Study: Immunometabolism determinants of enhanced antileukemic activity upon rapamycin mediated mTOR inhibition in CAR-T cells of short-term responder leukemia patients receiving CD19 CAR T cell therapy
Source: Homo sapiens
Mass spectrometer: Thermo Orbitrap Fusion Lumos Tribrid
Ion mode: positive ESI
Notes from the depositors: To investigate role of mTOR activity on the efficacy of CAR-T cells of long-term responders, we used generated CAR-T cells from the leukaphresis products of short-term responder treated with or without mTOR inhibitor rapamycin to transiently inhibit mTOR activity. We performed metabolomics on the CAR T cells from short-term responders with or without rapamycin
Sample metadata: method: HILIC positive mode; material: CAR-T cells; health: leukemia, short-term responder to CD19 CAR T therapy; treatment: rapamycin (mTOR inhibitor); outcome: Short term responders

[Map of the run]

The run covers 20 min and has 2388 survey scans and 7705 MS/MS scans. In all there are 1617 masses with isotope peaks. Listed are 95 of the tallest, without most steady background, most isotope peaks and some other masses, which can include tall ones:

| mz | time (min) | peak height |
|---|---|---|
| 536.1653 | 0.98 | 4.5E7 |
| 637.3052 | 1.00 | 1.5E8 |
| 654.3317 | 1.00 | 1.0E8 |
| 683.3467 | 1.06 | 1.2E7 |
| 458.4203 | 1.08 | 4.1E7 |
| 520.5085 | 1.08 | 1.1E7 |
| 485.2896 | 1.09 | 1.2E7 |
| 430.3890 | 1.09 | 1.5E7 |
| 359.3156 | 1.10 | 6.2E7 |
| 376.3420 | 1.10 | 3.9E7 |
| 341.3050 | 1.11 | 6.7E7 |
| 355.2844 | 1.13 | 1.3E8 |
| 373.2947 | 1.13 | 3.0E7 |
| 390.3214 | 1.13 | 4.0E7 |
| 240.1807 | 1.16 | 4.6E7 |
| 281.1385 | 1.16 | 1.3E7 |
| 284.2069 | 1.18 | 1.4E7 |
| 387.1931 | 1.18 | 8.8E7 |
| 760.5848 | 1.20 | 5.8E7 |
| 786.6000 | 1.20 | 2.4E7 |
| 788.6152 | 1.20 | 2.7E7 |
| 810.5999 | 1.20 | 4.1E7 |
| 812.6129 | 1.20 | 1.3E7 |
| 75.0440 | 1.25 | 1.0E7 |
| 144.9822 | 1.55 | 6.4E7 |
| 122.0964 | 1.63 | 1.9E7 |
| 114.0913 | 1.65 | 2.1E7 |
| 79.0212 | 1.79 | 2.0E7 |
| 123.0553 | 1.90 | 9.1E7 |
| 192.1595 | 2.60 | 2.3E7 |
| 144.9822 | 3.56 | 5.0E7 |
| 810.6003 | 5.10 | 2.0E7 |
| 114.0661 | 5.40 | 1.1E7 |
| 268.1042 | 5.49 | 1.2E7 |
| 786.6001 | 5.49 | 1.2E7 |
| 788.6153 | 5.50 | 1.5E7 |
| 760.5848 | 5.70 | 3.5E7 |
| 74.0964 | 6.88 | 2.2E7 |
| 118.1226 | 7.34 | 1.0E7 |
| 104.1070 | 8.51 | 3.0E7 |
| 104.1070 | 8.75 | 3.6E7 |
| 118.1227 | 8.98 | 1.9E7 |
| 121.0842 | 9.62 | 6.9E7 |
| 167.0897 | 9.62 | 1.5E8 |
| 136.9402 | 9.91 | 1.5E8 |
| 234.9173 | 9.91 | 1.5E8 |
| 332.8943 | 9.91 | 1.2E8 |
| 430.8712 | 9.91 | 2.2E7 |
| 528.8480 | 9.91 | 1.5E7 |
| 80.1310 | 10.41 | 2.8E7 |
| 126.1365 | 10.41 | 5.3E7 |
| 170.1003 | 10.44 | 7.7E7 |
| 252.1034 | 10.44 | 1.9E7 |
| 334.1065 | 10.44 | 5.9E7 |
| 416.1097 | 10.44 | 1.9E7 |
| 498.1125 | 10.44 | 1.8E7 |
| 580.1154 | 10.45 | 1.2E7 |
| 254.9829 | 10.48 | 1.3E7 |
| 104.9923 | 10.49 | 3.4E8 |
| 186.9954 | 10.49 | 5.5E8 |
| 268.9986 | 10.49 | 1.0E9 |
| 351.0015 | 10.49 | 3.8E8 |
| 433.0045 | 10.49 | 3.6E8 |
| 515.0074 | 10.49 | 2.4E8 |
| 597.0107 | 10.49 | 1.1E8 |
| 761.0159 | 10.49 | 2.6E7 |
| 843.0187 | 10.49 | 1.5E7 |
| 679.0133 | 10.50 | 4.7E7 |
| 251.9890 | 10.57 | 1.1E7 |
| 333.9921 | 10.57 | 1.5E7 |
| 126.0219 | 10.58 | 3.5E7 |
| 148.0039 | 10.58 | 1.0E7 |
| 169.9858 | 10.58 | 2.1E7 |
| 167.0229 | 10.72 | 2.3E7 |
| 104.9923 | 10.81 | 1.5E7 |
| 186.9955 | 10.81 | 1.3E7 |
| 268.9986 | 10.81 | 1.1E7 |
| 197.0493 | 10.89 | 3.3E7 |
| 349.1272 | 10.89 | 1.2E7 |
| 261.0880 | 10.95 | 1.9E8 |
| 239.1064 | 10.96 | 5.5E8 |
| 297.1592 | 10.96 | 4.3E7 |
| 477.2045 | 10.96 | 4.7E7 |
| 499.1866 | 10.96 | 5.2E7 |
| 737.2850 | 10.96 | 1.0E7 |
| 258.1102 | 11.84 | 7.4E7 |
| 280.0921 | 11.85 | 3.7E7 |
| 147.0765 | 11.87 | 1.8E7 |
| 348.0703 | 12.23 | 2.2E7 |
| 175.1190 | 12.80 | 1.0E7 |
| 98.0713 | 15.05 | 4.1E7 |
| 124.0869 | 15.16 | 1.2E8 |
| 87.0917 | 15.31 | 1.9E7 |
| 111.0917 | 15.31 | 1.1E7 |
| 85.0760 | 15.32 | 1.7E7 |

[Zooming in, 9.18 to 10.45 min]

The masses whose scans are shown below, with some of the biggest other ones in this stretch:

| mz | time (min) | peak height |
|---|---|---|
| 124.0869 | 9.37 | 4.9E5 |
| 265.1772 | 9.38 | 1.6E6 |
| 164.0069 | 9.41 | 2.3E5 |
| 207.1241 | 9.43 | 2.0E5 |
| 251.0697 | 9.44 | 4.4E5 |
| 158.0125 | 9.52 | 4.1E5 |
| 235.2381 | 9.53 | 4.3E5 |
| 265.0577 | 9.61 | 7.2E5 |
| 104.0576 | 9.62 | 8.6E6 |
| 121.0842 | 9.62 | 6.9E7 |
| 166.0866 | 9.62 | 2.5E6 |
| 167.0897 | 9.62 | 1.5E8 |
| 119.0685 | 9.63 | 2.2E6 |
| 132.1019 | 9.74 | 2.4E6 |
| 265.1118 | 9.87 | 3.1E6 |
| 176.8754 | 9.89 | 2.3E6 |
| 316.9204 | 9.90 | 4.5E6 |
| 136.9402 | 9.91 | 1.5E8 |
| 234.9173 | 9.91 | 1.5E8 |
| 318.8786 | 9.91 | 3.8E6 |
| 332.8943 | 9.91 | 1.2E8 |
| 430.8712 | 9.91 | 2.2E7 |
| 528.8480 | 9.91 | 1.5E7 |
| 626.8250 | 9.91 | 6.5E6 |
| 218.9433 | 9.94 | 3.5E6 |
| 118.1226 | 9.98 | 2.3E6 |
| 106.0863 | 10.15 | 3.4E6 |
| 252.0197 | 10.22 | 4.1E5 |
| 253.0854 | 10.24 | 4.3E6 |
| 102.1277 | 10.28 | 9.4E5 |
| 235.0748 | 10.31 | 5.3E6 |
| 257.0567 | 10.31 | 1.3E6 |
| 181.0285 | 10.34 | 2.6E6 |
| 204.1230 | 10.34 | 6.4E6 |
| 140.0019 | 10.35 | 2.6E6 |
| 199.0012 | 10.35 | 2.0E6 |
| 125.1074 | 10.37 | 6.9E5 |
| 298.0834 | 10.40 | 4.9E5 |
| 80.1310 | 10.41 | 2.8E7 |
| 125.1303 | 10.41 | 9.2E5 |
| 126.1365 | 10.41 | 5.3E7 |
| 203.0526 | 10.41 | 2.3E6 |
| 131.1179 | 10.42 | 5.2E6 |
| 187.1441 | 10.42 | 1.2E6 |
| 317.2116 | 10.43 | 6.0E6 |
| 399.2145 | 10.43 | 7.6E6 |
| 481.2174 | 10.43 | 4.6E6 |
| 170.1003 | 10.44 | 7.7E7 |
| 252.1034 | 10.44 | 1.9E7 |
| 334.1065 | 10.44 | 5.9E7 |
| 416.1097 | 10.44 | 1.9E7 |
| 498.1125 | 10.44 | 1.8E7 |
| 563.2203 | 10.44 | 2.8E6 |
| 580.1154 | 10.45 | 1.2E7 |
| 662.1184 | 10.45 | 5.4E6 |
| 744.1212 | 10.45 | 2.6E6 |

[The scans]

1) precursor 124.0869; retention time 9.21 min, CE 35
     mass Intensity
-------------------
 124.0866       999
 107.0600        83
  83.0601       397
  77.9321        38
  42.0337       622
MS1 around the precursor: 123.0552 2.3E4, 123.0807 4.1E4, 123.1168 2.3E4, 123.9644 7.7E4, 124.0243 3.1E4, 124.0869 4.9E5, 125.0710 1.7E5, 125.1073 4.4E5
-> Ion formula C6H10N3+; adduct and structure open. Confidence 1.00.
Assigned peaks: 42.0337 C2H4N+; 83.0601 C4H7N2+; 107.0600 C6H7N2+; 124.0866 precursor

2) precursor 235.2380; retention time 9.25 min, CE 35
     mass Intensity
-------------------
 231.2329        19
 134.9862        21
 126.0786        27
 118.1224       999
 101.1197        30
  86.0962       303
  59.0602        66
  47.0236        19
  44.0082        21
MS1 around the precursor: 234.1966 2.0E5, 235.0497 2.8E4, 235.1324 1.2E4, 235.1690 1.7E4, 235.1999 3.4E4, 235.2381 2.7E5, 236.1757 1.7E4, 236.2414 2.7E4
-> Tentative composition C12H31N2O2+. Confidence 0.58.
Assigned peaks: 59.0602 C2H7N2+; 86.0962 C5H12N+; 118.1224 C6H16NO+

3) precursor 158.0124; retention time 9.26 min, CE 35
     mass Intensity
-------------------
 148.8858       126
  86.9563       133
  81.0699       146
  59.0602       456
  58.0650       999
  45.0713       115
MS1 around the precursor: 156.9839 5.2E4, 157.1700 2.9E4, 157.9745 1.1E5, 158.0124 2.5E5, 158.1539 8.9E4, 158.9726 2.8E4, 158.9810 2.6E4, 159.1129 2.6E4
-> Unknown.

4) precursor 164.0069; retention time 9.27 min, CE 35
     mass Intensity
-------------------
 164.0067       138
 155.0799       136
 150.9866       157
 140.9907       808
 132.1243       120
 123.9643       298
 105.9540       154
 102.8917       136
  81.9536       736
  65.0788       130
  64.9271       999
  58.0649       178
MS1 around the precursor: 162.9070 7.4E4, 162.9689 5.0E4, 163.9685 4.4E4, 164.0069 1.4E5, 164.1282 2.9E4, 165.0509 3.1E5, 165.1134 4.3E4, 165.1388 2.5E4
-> Reads as inorganic or metal-containing ion. Confidence 0.80.

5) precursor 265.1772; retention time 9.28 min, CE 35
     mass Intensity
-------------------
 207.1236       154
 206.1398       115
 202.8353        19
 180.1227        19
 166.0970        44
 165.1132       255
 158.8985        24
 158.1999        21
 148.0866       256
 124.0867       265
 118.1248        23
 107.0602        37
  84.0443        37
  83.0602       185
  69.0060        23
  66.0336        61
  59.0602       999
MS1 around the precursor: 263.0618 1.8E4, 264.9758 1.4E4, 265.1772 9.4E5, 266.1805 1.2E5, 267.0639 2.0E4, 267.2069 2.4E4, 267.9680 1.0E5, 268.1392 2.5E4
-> Ranked ion formulas (unconfirmed): C12H21N6O+, score 0.73. Top candidate: [M+H]+ of C12H20N6O. If C12H21N6O+: peaks explained: 207.1236 C10H15N4O+, 206.1398 C10H16N5+, 166.0970 C8H12N3O+, 165.1132 C8H13N4+, 148.0866 C8H10N3+, 124.0867 C6H10N3+, 83.0602 C4H7N2+, 66.0336 C4H4N+, 59.0602 C2H7N2+.

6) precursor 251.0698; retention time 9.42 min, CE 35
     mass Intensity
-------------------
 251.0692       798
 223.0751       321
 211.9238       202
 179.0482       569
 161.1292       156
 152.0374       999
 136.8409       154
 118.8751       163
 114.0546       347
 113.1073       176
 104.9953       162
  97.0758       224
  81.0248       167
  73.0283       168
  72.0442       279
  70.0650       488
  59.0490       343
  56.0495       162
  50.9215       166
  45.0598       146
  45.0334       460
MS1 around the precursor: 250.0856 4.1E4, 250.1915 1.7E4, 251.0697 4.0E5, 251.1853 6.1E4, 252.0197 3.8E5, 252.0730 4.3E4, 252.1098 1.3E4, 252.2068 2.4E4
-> Ion formula C8H15N2O5S+; adduct and structure open. Confidence 0.95.
Assigned peaks: 45.0334 C2H5O+; 56.0495 C3H6N+; 59.0490 C3H7O+; 70.0650 C4H8N+; 72.0442 C3H6NO+; 73.0283 C3H5O2+; 97.0758 C5H9N2+; 113.1073 C6H13N2+; 114.0546 C5H8NO2+; 152.0374 C4H10NO3S+; 179.0482 C5H11N2O3S+; 223.0751 C7H15N2O4S+; 251.0692 precursor

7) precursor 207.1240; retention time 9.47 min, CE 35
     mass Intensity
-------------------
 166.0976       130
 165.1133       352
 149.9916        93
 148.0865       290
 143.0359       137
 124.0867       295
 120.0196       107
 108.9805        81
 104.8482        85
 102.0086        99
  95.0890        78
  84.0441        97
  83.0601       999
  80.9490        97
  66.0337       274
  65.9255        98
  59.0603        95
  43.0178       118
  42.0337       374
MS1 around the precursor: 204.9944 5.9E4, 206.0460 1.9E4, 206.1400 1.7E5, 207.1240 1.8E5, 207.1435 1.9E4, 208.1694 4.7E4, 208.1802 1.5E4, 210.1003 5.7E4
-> Ion formula C10H15N4O+; adduct and structure open. Confidence 0.93.
Assigned peaks: 42.0337 C2H4N+; 43.0178 C2H3O+; 59.0603 C2H7N2+; 66.0337 C4H4N+; 83.0601 C4H7N2+; 84.0441 C4H6NO+; 124.0867 C6H10N3+; 148.0865 C8H10N3+; 165.1133 C8H13N4+; 166.0976 C8H12N3O+

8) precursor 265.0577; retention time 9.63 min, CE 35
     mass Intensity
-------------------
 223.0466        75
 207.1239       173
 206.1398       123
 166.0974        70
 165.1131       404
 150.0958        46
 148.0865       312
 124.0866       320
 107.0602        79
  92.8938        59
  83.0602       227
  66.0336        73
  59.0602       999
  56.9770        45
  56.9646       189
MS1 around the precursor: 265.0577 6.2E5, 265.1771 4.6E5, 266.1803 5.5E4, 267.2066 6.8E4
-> Formula C11H12N4S2 ([M+H]+), rings plus double bonds: 8. No structure assigned.
Assigned peaks: 59.0602 C2H7N2+; 66.0336 C4H4N+; 83.0602 C4H7N2+; 107.0602 C6H7N2+; 124.0866 C6H10N3+; 148.0865 C8H10N3+

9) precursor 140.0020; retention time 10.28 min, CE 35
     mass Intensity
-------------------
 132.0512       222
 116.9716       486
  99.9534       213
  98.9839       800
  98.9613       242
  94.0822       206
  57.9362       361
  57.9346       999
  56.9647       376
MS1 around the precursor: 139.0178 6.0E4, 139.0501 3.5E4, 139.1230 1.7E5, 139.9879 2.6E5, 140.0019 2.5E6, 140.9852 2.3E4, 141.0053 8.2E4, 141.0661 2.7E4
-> Reads as inorganic or metal-containing ion. Confidence 0.80.

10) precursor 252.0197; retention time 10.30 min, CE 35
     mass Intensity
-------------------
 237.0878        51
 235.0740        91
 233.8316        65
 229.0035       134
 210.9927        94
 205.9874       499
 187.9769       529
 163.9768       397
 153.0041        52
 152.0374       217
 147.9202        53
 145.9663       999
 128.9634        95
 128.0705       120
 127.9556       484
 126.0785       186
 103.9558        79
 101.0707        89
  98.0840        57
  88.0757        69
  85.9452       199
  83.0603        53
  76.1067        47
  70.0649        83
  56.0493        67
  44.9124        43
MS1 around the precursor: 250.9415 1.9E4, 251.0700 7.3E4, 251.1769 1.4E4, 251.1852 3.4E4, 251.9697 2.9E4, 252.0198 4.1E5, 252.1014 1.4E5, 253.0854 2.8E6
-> Likely iron adduct ion: FeC9H12N2O3+. Confidence 0.64.

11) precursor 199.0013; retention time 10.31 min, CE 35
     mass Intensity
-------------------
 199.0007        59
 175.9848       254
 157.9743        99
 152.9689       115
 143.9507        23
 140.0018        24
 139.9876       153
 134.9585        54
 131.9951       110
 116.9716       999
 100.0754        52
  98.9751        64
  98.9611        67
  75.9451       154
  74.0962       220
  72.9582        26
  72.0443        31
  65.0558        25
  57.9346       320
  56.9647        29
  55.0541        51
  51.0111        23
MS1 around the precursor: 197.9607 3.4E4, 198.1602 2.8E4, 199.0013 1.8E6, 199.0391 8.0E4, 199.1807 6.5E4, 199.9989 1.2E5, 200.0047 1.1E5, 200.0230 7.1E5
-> Reads as inorganic or metal-containing ion. Confidence 0.80.

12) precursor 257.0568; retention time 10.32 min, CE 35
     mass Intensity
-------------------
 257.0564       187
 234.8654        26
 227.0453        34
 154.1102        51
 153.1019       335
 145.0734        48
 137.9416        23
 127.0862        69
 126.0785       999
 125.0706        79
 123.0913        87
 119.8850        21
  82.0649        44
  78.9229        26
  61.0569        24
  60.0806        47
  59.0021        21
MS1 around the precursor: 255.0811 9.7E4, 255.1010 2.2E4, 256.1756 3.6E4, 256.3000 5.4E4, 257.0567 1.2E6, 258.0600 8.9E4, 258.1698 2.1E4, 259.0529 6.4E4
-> Low-mass fragments fit 153.1019 C8H13N2O+, 127.0862 C6H11N2O+, 125.0706 C6H9N2O+, 123.0913 C7H11N2+.

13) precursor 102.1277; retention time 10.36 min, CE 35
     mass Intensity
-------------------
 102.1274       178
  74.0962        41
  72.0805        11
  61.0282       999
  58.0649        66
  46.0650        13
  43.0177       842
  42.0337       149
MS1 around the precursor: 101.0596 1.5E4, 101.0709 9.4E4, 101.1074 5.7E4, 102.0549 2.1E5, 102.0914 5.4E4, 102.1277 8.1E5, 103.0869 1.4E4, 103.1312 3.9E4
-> Ion formula C6H16N+; adduct and structure open. Some main peaks are unassigned, so the spectrum may be mixed.

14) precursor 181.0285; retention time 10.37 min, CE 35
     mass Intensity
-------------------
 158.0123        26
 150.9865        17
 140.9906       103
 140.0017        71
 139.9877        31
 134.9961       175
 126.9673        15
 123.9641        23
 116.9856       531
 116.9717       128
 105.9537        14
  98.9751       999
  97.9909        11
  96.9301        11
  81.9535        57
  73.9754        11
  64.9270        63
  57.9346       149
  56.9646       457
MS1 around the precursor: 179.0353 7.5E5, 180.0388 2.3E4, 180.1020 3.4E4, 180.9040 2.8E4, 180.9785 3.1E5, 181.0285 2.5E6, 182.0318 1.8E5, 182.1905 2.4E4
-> Reads as inorganic or metal-containing ion. Confidence 0.80.

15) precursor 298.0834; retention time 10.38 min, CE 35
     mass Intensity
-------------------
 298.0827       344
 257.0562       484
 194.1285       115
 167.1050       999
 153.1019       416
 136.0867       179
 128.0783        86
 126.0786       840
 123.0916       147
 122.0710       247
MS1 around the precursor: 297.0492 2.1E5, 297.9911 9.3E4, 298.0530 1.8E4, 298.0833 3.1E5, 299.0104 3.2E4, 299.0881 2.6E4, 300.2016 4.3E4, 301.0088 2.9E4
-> Low-mass fragments fit 153.1019 C8H13N2O+, 136.0867 C7H10N3+, 122.0710 C6H8N3+.

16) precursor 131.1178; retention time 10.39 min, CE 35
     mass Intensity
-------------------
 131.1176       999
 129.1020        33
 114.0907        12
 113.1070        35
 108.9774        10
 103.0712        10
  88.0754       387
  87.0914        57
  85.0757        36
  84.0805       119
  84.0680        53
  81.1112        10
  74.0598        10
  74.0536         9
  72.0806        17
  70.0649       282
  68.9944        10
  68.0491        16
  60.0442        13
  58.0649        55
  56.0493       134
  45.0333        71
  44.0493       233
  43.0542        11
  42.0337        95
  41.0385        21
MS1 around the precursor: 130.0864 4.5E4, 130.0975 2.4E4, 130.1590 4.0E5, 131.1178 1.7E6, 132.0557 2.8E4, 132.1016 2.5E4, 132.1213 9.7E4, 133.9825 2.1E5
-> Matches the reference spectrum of 1-Piperazineethanol. Formula C6H14N2O, ion [M+H]+, structure OCCN1CCNCC1.
Assigned peaks: 41.0385 C3H5+; 42.0337 C2H4N+; 43.0542 C3H7+; 44.0493 C2H6N+; 45.0333 C2H5O+; 56.0493 C3H6N+; 58.0649 C3H8N+; 68.0491 C4H6N+; 70.0649 C4H8N+; 72.0806 C4H10N+; 74.0598 C3H8NO+; 84.0805 C5H10N+; 85.0757 C4H9N2+; 87.0914 C4H11N2+; 88.0754 C4H10NO+; 113.1070 C6H13N2+; 131.1176 precursor

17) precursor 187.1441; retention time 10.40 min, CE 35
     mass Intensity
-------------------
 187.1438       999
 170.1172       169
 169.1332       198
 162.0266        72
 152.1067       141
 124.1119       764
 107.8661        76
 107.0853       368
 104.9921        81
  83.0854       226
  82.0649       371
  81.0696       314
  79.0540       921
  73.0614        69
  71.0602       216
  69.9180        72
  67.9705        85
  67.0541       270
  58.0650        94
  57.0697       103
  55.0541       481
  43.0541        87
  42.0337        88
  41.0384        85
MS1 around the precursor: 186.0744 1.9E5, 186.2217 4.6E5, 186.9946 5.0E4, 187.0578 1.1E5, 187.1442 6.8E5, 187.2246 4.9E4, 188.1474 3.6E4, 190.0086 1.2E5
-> Ion C9H19N2O2+, likely [M+H]+ of C9H18N2O2; structure open. Confidence 0.92.
Assigned peaks: 41.0384 C3H5+; 42.0337 C2H4N+; 43.0541 C3H7+; 55.0541 C4H7+; 57.0697 C4H9+; 58.0650 C3H8N+; 67.0541 C5H7+; 71.0602 C3H7N2+; 79.0540 C6H7+; 81.0696 C6H9+; 82.0649 C5H8N+; 83.0854 C6H11+; 107.0853 C8H11+; 124.1119 C8H14N+; 152.1067 C9H14NO+; 169.1332 C9H17N2O+; 170.1172 C9H16NO2+; 187.1438 precursor
Ranked candidates for C9H18N2O2 [M+H]+: N=C(N)CCCCCCCC(=O)O (in silico) 0.12; 8-amino-8-imino-2-methyloctanoic acid, CC(CCCCCC(=N)N)C(=O)O 0.08; 2-amino-8-iminononanoic acid, CC(=N)CCCCCC(N)C(=O)O 0.06; 7-amino-2-ethyl-7-iminoheptanoic acid, CCC(CCCCC(=N)N)C(=O)O 0.04; 6-amino-6-imino-2-propylhexanoic acid, CCCC(CCCC(=N)N)C(=O)O 0.03; something else 0.67

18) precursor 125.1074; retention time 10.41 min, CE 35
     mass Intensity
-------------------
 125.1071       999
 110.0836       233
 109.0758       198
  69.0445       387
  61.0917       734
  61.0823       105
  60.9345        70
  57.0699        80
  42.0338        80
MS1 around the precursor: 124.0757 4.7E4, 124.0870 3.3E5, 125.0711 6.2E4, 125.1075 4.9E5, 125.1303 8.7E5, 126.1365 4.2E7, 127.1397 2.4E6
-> Ion formula C7H13N2+; adduct and structure open. Confidence 1.00. The spectrum may be mixed.
Assigned peaks: 42.0338 C2H4N+; 57.0699 C4H9+; 69.0445 C3H5N2+; 109.0758 C6H9N2+; 125.1071 precursor

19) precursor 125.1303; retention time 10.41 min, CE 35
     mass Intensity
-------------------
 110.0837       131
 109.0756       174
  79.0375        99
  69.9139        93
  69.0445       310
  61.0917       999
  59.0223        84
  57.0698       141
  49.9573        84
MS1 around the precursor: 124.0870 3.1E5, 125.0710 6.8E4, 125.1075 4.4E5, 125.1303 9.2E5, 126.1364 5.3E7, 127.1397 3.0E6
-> Unknown.

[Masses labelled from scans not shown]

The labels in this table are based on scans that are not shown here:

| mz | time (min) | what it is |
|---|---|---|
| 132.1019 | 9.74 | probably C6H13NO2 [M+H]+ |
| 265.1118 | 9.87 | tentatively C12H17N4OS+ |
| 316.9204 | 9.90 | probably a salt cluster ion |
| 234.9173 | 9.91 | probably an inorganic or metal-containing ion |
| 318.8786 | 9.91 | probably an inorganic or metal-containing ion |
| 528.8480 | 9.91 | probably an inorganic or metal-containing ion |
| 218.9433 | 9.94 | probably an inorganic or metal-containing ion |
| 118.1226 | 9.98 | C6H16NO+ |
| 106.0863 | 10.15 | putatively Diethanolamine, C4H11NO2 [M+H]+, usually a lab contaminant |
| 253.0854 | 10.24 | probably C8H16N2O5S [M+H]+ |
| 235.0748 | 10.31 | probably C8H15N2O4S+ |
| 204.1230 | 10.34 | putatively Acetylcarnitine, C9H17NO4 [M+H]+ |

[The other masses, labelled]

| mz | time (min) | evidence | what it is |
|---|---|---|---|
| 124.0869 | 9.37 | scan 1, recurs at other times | C6H10N3+ (perhaps background, or a peak's tail) |
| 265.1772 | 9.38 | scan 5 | unlabelled |
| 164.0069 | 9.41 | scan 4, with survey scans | probably an isotope peak of 162.0087 |
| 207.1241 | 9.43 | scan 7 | C10H15N4O+ |
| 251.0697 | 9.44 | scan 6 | C8H15N2O5S+ |
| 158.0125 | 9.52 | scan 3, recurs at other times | unlabelled (perhaps background, or a peak's tail) |
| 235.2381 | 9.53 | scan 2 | tentatively C12H31N2O2+ |
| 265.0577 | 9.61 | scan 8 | probably C11H12N4S2 [M+H]+ |
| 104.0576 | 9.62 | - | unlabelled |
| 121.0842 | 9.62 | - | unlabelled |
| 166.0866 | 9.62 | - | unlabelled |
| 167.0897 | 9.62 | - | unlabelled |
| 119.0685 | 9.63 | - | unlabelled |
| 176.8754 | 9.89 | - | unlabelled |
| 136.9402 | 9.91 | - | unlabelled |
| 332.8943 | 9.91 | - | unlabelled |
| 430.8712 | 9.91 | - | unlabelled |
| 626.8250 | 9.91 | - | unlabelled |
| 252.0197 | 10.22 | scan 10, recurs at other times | probably an iron adduct ion (perhaps background, or a peak's tail) |
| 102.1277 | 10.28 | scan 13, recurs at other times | probably C6H16N+ (the spectrum may be mixed) (perhaps background, or a peak's tail) |
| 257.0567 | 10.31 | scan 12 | unlabelled |
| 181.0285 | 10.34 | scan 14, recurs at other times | probably an inorganic or metal-containing ion (perhaps background, or a peak's tail) |
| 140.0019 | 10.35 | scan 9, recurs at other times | probably an inorganic or metal-containing ion (perhaps background, or a peak's tail) |
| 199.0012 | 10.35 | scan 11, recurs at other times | probably an inorganic or metal-containing ion (perhaps background, or a peak's tail) |
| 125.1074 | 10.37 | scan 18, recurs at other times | C7H13N2+ (the spectrum may be mixed) (perhaps background, or a peak's tail) |
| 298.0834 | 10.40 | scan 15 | unlabelled |
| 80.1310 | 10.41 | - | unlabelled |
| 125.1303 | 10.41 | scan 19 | unlabelled |
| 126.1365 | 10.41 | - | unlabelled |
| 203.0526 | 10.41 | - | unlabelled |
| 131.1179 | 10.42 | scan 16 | putatively 1-Piperazineethanol, C6H14N2O [M+H]+, usually a lab contaminant |
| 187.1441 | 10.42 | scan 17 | probably C9H18N2O2 [M+H]+ |
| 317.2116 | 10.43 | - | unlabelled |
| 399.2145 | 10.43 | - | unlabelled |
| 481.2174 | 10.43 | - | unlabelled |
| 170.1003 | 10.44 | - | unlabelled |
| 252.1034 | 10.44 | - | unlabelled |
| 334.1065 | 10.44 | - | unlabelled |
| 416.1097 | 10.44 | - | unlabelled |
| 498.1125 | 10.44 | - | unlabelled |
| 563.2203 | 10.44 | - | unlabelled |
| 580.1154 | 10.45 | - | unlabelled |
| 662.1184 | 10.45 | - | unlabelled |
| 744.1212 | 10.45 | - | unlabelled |